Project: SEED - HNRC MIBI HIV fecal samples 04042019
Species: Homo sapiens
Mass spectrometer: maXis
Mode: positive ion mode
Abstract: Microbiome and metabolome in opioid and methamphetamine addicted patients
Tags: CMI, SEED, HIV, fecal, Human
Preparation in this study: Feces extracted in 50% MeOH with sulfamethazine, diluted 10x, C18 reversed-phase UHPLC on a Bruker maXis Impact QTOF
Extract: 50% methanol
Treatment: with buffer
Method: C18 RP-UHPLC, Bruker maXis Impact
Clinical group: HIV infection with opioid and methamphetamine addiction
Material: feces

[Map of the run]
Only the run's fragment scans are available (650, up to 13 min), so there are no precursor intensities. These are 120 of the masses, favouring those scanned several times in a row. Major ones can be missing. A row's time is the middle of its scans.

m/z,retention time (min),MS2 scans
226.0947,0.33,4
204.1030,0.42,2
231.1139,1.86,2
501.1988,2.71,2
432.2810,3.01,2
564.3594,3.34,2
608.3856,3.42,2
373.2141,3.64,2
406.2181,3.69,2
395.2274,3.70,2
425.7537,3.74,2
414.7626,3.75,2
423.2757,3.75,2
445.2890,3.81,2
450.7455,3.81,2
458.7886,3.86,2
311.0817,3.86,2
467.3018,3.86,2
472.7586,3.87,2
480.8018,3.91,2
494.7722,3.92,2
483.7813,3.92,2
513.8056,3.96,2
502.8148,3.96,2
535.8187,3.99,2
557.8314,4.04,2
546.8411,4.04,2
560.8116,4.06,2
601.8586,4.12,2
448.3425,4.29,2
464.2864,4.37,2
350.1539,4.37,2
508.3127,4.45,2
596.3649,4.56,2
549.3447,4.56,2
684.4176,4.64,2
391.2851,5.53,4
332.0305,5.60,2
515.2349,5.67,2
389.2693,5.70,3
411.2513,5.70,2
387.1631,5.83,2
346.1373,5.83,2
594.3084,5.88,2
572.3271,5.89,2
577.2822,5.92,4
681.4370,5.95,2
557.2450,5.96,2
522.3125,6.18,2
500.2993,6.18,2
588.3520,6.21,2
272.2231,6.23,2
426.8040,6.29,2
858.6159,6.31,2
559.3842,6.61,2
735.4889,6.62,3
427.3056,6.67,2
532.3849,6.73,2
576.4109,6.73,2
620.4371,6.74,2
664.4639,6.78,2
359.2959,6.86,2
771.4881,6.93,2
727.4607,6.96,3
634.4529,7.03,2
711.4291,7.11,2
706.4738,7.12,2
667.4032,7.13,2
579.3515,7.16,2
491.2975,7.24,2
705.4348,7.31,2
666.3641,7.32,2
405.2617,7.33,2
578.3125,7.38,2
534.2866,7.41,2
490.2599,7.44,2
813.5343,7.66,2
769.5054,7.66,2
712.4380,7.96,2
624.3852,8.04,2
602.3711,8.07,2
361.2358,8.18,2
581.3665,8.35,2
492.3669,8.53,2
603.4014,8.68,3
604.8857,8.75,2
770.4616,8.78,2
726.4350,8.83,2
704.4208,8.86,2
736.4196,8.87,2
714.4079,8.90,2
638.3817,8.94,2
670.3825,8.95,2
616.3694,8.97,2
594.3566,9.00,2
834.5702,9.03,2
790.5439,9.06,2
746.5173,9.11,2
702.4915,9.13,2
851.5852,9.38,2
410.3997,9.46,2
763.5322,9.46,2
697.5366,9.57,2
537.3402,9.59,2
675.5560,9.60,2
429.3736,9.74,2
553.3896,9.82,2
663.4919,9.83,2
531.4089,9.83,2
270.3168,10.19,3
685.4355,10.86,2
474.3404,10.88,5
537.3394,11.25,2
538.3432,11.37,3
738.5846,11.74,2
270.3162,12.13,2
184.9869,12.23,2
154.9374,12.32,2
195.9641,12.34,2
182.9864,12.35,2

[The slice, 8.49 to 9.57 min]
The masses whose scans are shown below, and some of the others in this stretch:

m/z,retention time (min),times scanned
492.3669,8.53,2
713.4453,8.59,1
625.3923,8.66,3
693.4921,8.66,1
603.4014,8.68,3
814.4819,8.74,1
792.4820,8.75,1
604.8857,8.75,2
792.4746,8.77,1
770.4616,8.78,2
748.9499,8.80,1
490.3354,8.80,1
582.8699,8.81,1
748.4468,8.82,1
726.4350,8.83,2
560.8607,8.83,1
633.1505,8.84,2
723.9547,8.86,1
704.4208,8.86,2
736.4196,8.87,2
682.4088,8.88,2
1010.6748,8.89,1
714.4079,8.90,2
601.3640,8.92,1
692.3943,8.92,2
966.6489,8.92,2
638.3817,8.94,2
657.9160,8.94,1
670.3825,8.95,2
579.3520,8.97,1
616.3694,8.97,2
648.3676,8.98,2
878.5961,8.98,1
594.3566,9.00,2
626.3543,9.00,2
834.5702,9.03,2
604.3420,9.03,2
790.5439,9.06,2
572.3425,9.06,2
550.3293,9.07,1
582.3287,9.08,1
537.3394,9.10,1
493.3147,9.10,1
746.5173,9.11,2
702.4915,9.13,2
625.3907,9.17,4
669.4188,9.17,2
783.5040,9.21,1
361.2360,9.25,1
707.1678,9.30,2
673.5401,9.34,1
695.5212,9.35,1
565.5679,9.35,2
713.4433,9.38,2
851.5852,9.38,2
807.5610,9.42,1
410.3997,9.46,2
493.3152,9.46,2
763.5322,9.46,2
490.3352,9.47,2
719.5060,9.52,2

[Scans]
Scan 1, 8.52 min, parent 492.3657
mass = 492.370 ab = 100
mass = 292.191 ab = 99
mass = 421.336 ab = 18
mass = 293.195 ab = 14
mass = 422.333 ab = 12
Ion C27H51NNaO5+, likely [M+Na]+ of C27H51NO5; structure open. (p = 0.73) Class: Carboxylic acids and derivatives. This scan alone may not settle the call.

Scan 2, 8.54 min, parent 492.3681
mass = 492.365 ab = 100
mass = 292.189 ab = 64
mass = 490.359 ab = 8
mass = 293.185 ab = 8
Ion C27H51NNaO5+, likely [M+Na]+ of C27H51NO5; structure open. (p = 0.73) Class: Carboxylic acids and derivatives. This scan alone may not settle the call.

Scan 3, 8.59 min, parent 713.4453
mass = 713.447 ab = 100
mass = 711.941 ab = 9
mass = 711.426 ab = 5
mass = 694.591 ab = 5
Tentative composition C36H66NaO12+. This ion alone may not settle the call.

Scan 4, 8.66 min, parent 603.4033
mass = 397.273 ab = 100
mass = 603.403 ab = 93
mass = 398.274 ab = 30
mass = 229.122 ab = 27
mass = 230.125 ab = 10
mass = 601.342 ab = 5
Tentative composition C37H56NaO5+. (p = 0.63)

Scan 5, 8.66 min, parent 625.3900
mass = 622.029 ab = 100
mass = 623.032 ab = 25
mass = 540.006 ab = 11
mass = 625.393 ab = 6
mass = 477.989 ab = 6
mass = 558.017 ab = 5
Tentative composition C32H58NaO10+. This ion alone may not settle the call. Much of the strong signal is not assigned to this ion.

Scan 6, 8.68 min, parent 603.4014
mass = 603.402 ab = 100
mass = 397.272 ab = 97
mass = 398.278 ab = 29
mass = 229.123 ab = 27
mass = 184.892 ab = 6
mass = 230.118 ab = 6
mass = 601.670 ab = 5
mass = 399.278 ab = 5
Tentative composition C37H56NaO5+. (p = 0.63)

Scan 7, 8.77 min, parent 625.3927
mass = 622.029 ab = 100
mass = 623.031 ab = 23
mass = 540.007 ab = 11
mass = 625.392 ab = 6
Ion formula C32H58NaO10+; adduct and structure open. This ion alone may not settle the call. Much of the strong signal is not assigned to this ion.

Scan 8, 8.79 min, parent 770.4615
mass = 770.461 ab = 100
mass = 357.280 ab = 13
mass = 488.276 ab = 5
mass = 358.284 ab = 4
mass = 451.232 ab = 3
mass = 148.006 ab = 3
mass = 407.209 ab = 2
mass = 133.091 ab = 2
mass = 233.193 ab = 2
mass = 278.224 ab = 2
No annotation.

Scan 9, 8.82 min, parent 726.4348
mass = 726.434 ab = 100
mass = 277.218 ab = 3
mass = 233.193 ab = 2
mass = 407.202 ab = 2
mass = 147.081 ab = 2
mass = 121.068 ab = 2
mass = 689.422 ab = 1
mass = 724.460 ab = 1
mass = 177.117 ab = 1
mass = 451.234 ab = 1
Ranked ion formulas (unconfirmed): C38H65NO10P+, score 0.14.

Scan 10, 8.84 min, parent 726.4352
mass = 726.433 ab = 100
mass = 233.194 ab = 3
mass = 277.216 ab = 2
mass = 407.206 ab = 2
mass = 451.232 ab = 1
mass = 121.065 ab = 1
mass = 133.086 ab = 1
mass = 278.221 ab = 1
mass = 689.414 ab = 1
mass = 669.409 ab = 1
Ranked ion formulas (unconfirmed): C38H65NO10P+, score 0.19.

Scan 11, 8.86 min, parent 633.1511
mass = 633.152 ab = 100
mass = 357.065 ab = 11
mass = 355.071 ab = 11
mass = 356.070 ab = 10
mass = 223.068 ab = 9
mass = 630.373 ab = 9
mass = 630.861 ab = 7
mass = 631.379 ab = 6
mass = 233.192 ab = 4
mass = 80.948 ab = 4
Likely siloxane background ion. This scan alone may not settle the call. (p = 0.93)

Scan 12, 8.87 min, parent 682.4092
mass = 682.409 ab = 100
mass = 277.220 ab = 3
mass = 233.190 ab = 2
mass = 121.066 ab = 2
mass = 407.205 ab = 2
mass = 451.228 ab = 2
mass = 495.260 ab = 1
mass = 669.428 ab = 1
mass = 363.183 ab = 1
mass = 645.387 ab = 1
Ranked ion formulas (unconfirmed): C36H61NO9P+, score 0.13.

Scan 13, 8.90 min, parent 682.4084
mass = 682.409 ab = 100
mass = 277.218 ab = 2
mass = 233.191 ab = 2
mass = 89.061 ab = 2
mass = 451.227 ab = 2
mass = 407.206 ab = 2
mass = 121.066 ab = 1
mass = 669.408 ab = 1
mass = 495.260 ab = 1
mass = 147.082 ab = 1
Fragments with one fitting formula: 89.061 C4H9O2+. Commonly read as 89.061 (polyethylene glycol unit), though other structures fit. Ranked ion formulas (unconfirmed): C36H61NO9P+, score 0.25.

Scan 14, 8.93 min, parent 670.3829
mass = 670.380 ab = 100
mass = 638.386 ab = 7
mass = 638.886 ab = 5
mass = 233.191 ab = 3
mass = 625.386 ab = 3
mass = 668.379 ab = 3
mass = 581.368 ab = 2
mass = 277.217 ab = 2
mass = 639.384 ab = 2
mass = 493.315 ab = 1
Not annotated.

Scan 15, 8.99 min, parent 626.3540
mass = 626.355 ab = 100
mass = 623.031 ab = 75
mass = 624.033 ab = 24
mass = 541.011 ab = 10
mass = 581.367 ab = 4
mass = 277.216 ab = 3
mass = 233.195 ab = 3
Tentative composition C32H52NO11+. This scan alone may not settle the call.

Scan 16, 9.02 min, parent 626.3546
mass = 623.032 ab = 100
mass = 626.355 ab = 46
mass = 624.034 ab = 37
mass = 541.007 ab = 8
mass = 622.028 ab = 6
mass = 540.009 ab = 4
Tentative composition C32H52NO11+. This scan alone may not settle the call. Much of the strong signal is not assigned to this ion.

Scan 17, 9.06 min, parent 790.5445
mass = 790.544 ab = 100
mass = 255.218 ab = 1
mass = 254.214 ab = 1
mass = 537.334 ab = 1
Tentative composition C45H77NO8P+. This scan alone may not settle the call.

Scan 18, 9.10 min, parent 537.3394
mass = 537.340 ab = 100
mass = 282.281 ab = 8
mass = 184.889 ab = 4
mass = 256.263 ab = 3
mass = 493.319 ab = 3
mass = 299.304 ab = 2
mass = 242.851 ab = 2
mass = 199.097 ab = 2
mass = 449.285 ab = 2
Tentative composition C28H50NaO8+. This ion alone may not settle the call.

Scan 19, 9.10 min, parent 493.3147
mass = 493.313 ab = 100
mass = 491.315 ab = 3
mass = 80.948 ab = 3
Ion formula C26H46NaO7+; adduct and structure open. This ion alone may not settle the call.

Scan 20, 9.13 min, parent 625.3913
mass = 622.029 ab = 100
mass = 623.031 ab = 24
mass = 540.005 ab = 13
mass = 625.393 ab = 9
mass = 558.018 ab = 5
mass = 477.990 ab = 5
Ion formula C32H58NaO10+; adduct and structure open. This ion alone may not settle the call. Much of the strong signal is not assigned to this ion.

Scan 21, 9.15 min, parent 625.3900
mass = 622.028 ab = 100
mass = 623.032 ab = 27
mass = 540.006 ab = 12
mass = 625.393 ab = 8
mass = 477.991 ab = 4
Tentative composition C32H58NaO10+. This ion alone may not settle the call. Much of the strong signal is not assigned to this ion.

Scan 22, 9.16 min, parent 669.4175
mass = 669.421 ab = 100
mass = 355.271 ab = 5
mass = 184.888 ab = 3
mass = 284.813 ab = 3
Ion formula C34H62NaO11+; adduct and structure open. This ion alone may not settle the call.

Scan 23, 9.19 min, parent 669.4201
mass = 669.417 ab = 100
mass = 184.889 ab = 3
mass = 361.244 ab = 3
Ion formula C34H62NaO11+; adduct and structure open. This ion alone may not settle the call.

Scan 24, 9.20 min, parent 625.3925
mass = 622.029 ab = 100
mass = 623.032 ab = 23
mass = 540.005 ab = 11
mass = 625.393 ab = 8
Tentative composition C32H58NaO10+. This ion alone may not settle the call. Much of the strong signal is not assigned to this ion.

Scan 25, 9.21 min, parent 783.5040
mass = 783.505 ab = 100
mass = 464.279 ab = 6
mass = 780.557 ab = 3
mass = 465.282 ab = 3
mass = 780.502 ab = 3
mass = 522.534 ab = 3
Tentative composition C44H72NaO10+. (p = 0.72)

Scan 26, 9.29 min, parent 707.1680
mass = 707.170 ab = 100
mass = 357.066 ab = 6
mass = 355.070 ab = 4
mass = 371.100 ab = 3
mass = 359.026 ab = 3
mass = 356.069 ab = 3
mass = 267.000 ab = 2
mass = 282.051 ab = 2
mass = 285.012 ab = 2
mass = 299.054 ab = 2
Likely siloxane background ion. This scan alone may not settle the call. (p = 0.93)

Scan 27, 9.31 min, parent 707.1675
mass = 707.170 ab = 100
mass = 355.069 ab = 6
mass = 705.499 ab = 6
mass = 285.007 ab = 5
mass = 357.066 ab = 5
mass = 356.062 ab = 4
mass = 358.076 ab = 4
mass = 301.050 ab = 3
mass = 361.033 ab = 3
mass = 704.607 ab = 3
Likely siloxane background ion. This scan alone may not settle the call. (p = 0.93)

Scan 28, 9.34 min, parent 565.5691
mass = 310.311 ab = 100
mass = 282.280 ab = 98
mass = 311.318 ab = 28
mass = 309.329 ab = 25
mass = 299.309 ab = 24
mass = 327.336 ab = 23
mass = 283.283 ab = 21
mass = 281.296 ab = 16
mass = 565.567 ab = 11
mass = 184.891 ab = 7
Assigned ions: 310.311 C20H40NO+, 282.280 C18H36NO+. Likely N-[2-(hexadecanoylamino)ethyl]octadecanamide, CCCCCCCCCCCCCCCCCC(=O)NCCNC(=O)CCCCCCCCCCCCCCC or a close isomer (C36H72N2O2, [M+H]+). (p = 0.73) Class: Fatty Acyls.

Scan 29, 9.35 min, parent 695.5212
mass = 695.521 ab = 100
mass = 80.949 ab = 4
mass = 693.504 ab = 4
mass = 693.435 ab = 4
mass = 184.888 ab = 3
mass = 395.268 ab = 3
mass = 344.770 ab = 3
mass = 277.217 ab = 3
Tentative composition C42H72NaO6+. This scan alone may not settle the call.

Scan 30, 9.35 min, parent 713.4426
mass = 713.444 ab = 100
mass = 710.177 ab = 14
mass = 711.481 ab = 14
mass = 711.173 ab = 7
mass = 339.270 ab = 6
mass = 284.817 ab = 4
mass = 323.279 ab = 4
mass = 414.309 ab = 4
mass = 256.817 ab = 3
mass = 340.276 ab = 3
Tentative composition C36H66NaO12+. This ion alone may not settle the call.

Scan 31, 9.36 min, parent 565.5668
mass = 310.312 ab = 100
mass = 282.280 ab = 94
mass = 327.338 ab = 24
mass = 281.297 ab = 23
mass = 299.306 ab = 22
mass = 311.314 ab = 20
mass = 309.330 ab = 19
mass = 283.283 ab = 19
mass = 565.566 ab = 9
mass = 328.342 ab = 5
Fragment formulas: 310.312 C20H40NO+, 282.280 C18H36NO+. Likely N-[2-(hexadecanoylamino)ethyl]octadecanamide, CCCCCCCCCCCCCCCCCC(=O)NCCNC(=O)CCCCCCCCCCCCCCC or a close isomer (C36H72N2O2, [M+H]+). (p = 0.73) Class: Fatty Acyls.

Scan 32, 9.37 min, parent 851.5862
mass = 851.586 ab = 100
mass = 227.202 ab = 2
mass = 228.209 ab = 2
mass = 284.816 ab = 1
[M+Na]+ of C46H84O12; a weak lead is CCCCCCCCCCCC(=O)OCCOCCOCCOCCOCCOCCOCCOCCOCCOCCOc1ccc(CCCCCCCC)cc1 or something close to it. This ion alone may not settle the call. (p = 0.68)

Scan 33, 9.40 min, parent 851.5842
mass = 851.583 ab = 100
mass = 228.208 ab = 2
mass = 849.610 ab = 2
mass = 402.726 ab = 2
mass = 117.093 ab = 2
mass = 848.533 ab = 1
Ion formula C46H84NaO12+; adduct and structure open. This ion alone may not settle the call.

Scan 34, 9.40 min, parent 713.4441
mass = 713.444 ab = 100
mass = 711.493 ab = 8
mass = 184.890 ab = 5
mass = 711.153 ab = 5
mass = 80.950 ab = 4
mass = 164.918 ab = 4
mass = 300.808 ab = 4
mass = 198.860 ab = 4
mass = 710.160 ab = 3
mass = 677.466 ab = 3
Tentative composition C36H66NaO12+. This ion alone may not settle the call.

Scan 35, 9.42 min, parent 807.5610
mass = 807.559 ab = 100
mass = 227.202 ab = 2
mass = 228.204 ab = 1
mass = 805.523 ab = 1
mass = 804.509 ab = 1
Ion formula C44H80NaO11+; adduct and structure open. This ion alone may not settle the call.

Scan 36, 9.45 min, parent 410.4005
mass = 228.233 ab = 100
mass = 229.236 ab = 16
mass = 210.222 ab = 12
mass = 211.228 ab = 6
Ion formula C26H52NO2+; adduct and structure open. (p = 0.95) Class: Fatty Acyls. This scan alone may not settle the call.

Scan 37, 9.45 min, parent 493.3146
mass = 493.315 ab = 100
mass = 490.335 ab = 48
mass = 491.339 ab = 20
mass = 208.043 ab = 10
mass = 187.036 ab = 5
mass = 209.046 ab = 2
Ion formula C26H46NaO7+; adduct and structure open. This ion alone may not settle the call.

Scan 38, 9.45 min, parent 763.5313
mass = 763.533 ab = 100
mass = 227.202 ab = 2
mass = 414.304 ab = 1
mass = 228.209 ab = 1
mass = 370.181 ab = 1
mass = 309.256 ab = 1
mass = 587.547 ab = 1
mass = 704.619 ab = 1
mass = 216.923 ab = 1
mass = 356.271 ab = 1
[M+Na]+ of C42H76O10; a weak lead is CCCCCCCCCCCC(=O)OCCOCCOCCOCCOCCOCCOCCOCCOc1ccc(CCCCCCCC)cc1 or something close to it. This ion alone may not settle the call. (p = 0.60)

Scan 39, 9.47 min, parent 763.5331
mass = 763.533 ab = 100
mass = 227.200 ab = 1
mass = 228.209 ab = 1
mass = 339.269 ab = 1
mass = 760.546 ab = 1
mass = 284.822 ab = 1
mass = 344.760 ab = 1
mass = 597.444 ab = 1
[M+Na]+ of C42H76O10; a weak lead is CCCCCCCCCCCC(=O)OCCOCCOCCOCCOCCOCCOCCOCCOc1ccc(CCCCCCCC)cc1 or something close to it. (p = 0.70) Class: Benzene and substituted derivatives. This ion alone may not settle the call.

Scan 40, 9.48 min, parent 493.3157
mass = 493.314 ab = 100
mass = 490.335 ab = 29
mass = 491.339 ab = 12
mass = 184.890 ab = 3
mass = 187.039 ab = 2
Ion formula C26H46NaO7+; adduct and structure open. This ion alone may not settle the call.

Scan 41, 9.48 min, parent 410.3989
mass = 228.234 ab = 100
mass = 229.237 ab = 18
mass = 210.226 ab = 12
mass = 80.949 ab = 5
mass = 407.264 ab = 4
Ranked ion formulas (unconfirmed): C26H52NO2+, score 0.13.

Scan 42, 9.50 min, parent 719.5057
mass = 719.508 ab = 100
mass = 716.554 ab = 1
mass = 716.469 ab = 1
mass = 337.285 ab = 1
Ion formula C40H72NaO9+; adduct and structure open. This ion alone may not settle the call.

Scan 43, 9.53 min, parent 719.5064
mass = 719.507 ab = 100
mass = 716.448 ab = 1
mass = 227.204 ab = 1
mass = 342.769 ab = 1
Ion formula C40H72NaO9+; adduct and structure open. This ion alone may not settle the call.

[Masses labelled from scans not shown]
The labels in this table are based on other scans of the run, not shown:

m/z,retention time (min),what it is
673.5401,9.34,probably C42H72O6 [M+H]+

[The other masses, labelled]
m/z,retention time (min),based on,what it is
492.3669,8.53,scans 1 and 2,probably C27H51NO5 [M+Na]+
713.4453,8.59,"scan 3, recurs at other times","tentatively C36H66NaO12+ (perhaps background, or a peak's tail)"
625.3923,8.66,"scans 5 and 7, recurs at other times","tentatively C32H58NaO10+ (the spectrum may be mixed) (perhaps background, or a peak's tail)"
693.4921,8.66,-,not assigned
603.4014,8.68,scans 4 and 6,tentatively C37H56NaO5+
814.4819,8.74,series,"likely a PEG-type polymer or detergent, in a series with steps of C2H4O"
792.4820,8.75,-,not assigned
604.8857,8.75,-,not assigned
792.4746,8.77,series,"likely a PEG-type polymer or detergent, in a series with steps of C2H4O"
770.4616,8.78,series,"likely a PEG-type polymer or detergent, in a series with steps of C2H4O"
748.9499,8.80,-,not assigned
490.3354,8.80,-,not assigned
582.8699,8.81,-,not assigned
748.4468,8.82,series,"likely a PEG-type polymer or detergent, in a series with steps of C2H4O"
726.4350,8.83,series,"likely a PEG-type polymer or detergent, in a series with steps of C2H4O"
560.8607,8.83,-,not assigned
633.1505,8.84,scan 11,probably a siloxane background ion
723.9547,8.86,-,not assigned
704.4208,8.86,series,"likely a PEG-type polymer or detergent, in a series with steps of C2H4O"
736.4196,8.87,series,"likely a PEG-type polymer or detergent, in a series with steps of C2H4O"
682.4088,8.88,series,"likely a PEG-type polymer or detergent, in a series with steps of C2H4O"
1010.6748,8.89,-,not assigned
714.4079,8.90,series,"likely a PEG-type polymer or detergent, in a series with steps of C2H4O"
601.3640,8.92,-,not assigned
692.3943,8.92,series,"likely a PEG-type polymer or detergent, in a series with steps of C2H4O"
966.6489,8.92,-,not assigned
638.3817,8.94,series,"likely a PEG-type polymer or detergent, in a series with steps of C2H4O"
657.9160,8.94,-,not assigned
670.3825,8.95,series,"likely a PEG-type polymer or detergent, in a series with steps of C2H4O"
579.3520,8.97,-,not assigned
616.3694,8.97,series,"likely a PEG-type polymer or detergent, in a series with steps of C2H4O"
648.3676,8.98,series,"likely a PEG-type polymer or detergent, in a series with steps of C2H4O"
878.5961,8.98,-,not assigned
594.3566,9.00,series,"likely a PEG-type polymer or detergent, in a series with steps of C2H4O"
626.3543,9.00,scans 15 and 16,"tentatively C32H52NO11+, in a PEG-type series, so probably a contaminant"
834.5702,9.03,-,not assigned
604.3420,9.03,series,"likely a PEG-type polymer or detergent, in a series with steps of C2H4O"
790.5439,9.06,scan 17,tentatively C45H77NO8P+
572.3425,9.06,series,"likely a PEG-type polymer or detergent, in a series with steps of C2H4O"
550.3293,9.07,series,"likely a PEG-type polymer or detergent, in a series with steps of C2H4O"
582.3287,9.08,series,"likely a PEG-type polymer or detergent, in a series with steps of C2H4O"
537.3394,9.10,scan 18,tentatively C28H50NaO8+
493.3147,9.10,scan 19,probably C26H46NaO7+
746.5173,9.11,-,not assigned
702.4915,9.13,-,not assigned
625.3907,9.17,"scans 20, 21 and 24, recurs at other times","probably C32H58NaO10+ (the spectrum may be mixed) (perhaps background, or a peak's tail)"
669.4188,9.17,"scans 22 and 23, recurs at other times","probably C34H62NaO11+ (perhaps background, or a peak's tail)"
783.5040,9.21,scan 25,tentatively C44H72NaO10+
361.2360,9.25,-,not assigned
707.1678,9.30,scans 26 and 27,probably a siloxane background ion
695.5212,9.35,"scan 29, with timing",probably [M+Na]+ of the molecule that gives 673.5401 (C42H72O6)
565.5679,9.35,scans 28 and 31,"likely N-[2-(hexadecanoylamino)ethyl]octadecanamide or an isomer, C36H72N2O2 [M+H]+, usually a lab contaminant"
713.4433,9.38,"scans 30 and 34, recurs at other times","tentatively C36H66NaO12+ (perhaps background, or a peak's tail)"
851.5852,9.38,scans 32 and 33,"tentatively CCCCCCCCCCCC(=O)OCCOCCOCCOCCOCCOCCOCCOCCOCCOCCOc1ccc(CCCCCCCC)cc1 or an isomer, C46H84O12 [M+Na]+, usually a lab contaminant"
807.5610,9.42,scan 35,probably C44H80NaO11+
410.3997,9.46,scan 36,probably C26H52NO2+
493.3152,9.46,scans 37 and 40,probably C26H46NaO7+
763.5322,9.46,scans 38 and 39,"tentatively CCCCCCCCCCCC(=O)OCCOCCOCCOCCOCCOCCOCCOCCOc1ccc(CCCCCCCC)cc1 or an isomer, C42H76O10 [M+Na]+, usually a lab contaminant"
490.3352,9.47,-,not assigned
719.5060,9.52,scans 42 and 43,probably C40H72NaO9+

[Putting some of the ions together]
- At 9.34 min, 2 masses probably come from one molecule, C42H72O6: 673.5401 [M+H]+ and 695.5212 [M+Na]+.